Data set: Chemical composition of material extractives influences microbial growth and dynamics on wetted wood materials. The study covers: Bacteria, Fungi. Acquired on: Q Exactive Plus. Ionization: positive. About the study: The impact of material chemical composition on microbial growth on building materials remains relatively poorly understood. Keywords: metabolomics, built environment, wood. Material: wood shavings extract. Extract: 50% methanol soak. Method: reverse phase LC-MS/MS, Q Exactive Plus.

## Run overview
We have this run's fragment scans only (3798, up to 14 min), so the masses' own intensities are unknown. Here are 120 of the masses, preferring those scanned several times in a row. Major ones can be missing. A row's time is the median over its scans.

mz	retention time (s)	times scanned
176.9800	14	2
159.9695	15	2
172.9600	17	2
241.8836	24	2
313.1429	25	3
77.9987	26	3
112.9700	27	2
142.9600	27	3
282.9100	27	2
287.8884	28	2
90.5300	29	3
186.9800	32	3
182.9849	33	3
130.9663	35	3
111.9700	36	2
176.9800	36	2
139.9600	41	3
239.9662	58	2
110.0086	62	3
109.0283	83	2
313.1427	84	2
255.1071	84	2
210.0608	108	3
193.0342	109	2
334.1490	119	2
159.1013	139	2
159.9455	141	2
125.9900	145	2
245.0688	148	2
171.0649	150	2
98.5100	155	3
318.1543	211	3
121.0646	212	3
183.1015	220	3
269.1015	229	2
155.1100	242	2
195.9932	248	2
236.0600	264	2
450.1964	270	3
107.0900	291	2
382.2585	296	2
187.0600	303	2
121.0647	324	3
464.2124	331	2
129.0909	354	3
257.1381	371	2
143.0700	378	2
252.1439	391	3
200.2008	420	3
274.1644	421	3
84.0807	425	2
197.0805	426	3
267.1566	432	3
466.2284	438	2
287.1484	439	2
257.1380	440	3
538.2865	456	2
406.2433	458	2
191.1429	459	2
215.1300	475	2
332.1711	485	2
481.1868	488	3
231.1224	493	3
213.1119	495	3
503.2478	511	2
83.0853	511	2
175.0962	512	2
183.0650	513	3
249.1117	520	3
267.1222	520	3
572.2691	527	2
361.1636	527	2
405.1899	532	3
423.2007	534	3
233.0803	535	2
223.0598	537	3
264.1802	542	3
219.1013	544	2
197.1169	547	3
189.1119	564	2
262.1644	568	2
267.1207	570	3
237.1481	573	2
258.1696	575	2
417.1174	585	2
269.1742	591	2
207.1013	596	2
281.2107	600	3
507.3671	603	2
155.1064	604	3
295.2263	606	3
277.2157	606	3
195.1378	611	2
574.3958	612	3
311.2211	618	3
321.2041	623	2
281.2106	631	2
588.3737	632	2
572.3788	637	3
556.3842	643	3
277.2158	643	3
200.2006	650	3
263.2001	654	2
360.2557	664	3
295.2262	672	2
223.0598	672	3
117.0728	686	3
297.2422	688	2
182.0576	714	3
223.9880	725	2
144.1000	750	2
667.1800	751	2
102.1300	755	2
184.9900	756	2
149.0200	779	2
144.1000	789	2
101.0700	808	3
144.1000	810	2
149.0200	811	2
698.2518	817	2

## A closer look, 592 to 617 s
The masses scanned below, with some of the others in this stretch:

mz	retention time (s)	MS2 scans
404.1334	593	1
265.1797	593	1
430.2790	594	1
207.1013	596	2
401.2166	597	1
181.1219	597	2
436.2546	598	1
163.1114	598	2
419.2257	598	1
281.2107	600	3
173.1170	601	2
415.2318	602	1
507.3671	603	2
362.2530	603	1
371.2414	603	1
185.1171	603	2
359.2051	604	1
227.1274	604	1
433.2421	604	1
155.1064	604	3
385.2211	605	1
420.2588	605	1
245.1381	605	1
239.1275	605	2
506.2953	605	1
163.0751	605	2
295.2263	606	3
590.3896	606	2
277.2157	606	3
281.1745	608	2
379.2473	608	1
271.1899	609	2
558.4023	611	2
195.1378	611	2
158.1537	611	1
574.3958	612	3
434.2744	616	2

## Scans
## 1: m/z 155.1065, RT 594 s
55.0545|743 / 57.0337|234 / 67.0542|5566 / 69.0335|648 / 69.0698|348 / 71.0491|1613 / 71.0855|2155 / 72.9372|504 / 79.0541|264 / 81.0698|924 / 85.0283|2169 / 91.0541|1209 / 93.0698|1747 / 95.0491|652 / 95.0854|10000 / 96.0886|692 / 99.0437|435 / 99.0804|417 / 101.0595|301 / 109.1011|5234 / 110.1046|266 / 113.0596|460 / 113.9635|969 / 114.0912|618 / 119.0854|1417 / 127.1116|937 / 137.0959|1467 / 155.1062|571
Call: Assigned ions: 109.1011 C8H13+, 95.0854 C7H11+, 67.0542 C5H7+. Composition C9H15O2+; not identified further. Confidence 1.00.

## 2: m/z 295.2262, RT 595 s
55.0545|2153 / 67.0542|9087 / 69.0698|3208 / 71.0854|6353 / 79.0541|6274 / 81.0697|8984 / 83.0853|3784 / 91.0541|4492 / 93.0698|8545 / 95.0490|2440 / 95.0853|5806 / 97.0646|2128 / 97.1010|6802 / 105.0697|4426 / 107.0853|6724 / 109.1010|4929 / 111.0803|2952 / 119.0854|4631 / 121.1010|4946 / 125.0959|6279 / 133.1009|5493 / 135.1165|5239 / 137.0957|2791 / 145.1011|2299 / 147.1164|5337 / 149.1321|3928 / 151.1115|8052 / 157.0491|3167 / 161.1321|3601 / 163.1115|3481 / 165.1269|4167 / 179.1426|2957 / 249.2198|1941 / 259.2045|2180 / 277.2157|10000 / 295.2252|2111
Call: Assigned ions: 277.2157 C18H29O2+, 93.0698 C7H9+, 81.0697 C6H9+, 67.0542 C5H7+. Composition C18H31O3+; not identified further. Confidence 1.00. Likely class: Fatty Acyls.

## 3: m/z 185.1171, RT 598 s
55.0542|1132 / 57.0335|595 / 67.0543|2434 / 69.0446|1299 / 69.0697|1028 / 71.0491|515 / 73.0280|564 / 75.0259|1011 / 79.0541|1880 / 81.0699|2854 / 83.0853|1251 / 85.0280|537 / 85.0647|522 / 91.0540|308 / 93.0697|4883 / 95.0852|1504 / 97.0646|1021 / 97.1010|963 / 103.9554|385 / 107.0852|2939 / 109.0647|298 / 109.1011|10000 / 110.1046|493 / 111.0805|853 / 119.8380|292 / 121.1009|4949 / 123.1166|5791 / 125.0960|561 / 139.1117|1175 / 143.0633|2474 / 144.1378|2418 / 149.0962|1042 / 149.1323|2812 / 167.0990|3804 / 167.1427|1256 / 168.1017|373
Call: Peaks explained: 123.1166 C9H15+, 121.1009 C9H13+, 109.1011 C8H13+. Composition C10H17O3+; not identified further. Confidence 0.98.

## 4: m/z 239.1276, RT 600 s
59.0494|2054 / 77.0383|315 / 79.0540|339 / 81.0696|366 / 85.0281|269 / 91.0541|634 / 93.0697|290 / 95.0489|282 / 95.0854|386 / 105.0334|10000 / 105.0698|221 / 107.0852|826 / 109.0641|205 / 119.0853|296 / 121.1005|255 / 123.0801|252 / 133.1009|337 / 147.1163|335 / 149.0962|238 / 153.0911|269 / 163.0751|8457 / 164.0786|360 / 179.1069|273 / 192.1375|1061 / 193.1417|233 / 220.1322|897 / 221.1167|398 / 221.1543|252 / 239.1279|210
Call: Ion C13H19O4+, likely [M+H]+ of C13H18O4; structure open. Confidence 0.95. Likely class: Benzene and substituted derivatives.
Possible structures for C13H18O4 [M+H]+ (probability): 1-(2-hydroxypropoxy)propan-2-yl benzoate, CC(O)COCC(C)OC(=O)c1ccccc1 10%; none of these 90%

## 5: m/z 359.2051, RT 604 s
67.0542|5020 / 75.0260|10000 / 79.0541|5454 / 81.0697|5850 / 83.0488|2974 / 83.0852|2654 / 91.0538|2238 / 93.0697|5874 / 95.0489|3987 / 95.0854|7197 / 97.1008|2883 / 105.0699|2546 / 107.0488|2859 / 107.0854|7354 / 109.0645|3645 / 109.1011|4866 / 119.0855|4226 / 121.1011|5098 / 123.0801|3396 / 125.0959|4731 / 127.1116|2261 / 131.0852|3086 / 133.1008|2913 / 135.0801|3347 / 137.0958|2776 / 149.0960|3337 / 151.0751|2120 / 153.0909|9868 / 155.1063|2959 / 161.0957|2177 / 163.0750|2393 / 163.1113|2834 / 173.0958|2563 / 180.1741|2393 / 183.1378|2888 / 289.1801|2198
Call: Low-mass fragments fit 107.0854 C8H11+, 95.0854 C7H11+, 93.0697 C7H9+, 81.0697 C6H9+, 79.0541 C6H7+. No confident formula. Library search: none.

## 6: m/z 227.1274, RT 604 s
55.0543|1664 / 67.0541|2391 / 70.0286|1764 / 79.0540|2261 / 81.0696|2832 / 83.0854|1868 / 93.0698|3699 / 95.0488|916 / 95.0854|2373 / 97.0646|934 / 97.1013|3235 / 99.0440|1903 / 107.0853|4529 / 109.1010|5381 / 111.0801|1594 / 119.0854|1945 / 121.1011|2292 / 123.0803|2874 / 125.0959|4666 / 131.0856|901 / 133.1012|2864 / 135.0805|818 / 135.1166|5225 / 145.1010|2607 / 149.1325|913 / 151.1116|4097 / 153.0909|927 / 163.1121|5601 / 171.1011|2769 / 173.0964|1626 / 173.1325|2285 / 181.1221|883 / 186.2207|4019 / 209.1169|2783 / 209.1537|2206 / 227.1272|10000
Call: Composition C12H19O4+; not identified further. Possibly formed in the source. Confidence 1.00.

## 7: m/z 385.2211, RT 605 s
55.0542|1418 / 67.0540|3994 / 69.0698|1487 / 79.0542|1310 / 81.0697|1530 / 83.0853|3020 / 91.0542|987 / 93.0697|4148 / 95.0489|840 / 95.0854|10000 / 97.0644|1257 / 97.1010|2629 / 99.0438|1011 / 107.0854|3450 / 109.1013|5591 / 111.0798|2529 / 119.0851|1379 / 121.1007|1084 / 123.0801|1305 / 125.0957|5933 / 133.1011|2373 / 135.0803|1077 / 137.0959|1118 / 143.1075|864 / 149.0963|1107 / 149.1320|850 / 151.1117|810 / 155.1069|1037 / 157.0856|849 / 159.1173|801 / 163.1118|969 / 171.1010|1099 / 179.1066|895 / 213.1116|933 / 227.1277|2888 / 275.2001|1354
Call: Peaks explained: 125.0957 C8H13O+, 109.1013 C8H13+, 95.0854 C7H11+, 93.0697 C7H9+. Ion C20H33O7+, likely [M+H]+ of C20H32O7; structure open. Confidence 0.74.

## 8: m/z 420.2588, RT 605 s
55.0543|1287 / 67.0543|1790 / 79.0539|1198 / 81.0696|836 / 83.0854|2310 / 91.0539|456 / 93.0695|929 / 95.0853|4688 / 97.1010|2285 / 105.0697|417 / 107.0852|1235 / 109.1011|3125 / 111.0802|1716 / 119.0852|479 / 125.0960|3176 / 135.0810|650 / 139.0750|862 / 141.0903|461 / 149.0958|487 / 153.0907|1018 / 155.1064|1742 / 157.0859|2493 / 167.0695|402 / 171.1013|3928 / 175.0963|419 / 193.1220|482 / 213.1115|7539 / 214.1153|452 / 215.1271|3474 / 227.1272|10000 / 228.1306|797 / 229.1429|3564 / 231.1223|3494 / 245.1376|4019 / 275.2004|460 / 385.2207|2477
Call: Mass differences fit H2O + NH3 to 385.2207. Assigned ions: 227.1272 C12H19O4+, 213.1115 C11H17O4+, 95.0853 C7H11+. Best ion formula, uncertain: C20H38NO8+.

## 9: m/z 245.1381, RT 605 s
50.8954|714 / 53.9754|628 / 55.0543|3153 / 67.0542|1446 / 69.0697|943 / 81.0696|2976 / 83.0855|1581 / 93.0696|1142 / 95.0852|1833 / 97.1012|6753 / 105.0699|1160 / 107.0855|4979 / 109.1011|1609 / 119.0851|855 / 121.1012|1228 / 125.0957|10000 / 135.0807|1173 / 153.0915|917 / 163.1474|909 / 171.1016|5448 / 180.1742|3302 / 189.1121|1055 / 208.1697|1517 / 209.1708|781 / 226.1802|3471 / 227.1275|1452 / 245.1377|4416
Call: Composition C12H21O5+; not identified further. Confidence 1.00.

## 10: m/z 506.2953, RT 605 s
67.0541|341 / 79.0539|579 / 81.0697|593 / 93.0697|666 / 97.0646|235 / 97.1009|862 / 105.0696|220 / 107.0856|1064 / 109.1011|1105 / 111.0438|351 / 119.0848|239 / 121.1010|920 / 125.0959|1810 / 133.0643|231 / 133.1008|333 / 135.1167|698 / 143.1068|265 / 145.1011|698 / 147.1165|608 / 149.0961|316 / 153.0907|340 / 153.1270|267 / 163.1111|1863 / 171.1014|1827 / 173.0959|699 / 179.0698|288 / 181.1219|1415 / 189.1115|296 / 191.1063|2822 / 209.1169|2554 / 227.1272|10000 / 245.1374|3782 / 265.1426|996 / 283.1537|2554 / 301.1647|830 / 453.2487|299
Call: Ion C24H44NO10+, likely [M+NH4]+ of C24H40O10; structure open. Confidence 0.86.

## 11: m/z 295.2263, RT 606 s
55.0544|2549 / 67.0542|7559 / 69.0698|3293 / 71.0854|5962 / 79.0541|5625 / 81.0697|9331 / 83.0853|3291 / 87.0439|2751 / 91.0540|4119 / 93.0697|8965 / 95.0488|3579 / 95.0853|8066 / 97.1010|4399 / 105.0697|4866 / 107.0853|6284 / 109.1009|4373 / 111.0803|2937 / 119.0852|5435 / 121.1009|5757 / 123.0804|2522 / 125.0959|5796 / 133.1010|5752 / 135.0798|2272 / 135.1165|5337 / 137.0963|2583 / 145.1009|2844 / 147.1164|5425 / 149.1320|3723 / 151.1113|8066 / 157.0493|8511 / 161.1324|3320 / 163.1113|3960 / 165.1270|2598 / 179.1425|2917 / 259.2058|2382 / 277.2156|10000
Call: Mass differences fit H2O to 277.2156, 2 H2O to 259.2058. Ion C18H31O3+, likely [M+H]+ of C18H30O3; structure open. Confidence 0.95. Likely class: Fatty Acyls.

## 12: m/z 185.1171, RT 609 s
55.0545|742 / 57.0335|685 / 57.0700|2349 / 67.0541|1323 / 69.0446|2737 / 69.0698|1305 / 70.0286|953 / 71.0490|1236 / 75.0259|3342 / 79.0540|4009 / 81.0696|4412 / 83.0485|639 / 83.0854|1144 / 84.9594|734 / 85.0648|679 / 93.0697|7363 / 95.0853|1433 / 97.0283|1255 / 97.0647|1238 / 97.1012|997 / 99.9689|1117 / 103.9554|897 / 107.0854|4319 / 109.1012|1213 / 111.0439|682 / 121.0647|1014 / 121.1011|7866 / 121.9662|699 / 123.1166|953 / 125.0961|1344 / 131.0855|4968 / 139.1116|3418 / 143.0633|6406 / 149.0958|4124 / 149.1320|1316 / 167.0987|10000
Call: Mass differences fit 2 H2O to 149.0958, CH2O2 to 139.1116, 3 H2O to 131.0855, CH2O2 + H2O to 121.1011. Ion C10H17O3+, likely [M+H]+ of C10H16O3; structure open. Confidence 0.72.

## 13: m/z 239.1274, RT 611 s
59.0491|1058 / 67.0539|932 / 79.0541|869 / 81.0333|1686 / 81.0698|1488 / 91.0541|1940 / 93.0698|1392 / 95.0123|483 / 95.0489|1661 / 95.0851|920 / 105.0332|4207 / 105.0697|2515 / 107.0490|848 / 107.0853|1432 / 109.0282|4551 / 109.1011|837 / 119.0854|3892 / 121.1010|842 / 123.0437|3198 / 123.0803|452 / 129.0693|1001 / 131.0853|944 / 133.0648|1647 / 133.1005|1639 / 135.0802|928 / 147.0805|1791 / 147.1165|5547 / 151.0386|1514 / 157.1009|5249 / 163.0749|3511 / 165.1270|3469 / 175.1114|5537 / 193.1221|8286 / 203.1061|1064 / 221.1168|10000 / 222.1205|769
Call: Ion C13H19O4+, likely [M+H]+ of C13H18O4; structure open. Confidence 0.93.
Possible structures for C13H18O4 [M+H]+ (probability): CC12CCC(=O)C(CCC(=O)O)C1CCC2=O 4%; 5,6-diethylbicyclo[2.2.1]hept-5-ene-2,3-dicarboxylic acid, CCC1=C(CC)C2CC1C(C(=O)O)C2C(=O)O 4%; Sporothriolide, C=C1C(=O)OC2C(CCCCCC)OC(=O)C12 4%; CCCCC=CC1=C(CO)C(O)C2OC2C1=O 4%; 2-(2-hexyl-5-oxo-2H-furan-4-yl)prop-2-enoic acid, C=C(C(=O)O)C1=CC(CCCCCC)OC1=O 3%; none of these 81%

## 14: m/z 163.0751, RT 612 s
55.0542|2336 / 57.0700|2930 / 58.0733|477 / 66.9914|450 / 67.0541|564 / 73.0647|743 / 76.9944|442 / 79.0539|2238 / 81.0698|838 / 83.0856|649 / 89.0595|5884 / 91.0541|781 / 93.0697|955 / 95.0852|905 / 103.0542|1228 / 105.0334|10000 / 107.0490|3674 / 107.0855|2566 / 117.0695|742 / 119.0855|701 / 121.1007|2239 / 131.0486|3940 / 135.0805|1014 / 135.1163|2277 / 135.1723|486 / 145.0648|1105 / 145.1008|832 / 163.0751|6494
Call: Composition C10H11O2+; not identified further. Confidence 1.00.

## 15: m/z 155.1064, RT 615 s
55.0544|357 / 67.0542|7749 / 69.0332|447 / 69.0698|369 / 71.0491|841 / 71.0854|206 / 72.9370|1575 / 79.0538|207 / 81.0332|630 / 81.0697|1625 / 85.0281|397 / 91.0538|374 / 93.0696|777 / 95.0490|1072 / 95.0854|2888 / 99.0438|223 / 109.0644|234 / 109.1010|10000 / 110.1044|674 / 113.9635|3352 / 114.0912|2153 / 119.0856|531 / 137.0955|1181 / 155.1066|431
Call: Mass differences fit H2O to 137.0955, CH2O2 to 109.1010, C2H4O2 to 95.0854. Ion C9H15O2+, likely [M+H]+ of C9H14O2; structure open. Confidence 0.89.

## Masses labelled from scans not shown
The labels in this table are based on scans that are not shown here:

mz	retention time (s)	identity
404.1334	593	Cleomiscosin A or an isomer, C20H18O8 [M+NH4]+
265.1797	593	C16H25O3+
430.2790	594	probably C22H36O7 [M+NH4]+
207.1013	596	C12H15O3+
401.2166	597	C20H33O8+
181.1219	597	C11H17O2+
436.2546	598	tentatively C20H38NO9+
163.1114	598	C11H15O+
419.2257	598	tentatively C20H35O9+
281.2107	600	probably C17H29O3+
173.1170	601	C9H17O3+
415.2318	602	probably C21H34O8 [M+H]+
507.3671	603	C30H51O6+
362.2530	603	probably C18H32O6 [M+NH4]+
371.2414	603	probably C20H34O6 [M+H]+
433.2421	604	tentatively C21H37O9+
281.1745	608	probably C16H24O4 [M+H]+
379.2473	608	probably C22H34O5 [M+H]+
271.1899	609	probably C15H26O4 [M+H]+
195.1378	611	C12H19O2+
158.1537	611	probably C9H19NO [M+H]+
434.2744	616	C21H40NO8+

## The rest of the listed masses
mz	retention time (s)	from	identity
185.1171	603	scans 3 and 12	probably C10H16O3 [M+H]+
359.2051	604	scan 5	no label
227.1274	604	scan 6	C12H19O4+
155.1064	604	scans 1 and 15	probably C9H14O2 [M+H]+
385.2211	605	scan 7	probably C20H32O7 [M+H]+
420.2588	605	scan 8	tentatively C20H38NO8+
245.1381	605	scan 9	C12H21O5+
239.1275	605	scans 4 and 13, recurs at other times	probably C13H18O4 [M+H]+ (perhaps background, or a peak's tail)
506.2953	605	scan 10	probably C24H40O10 [M+NH4]+
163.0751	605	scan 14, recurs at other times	C10H11O2+ (perhaps background, or a peak's tail)
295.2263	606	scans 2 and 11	probably C18H30O3 [M+H]+
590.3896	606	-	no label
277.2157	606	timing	probably [M+H-H2O]+ of the molecule that gives 295.2263 (C18H30O3)
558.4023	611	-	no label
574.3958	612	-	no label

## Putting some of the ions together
- At 606 s, 2 masses probably come from one molecule, C18H30O3: 295.2263 [M+H]+ and 277.2157 [M+H-H2O]+.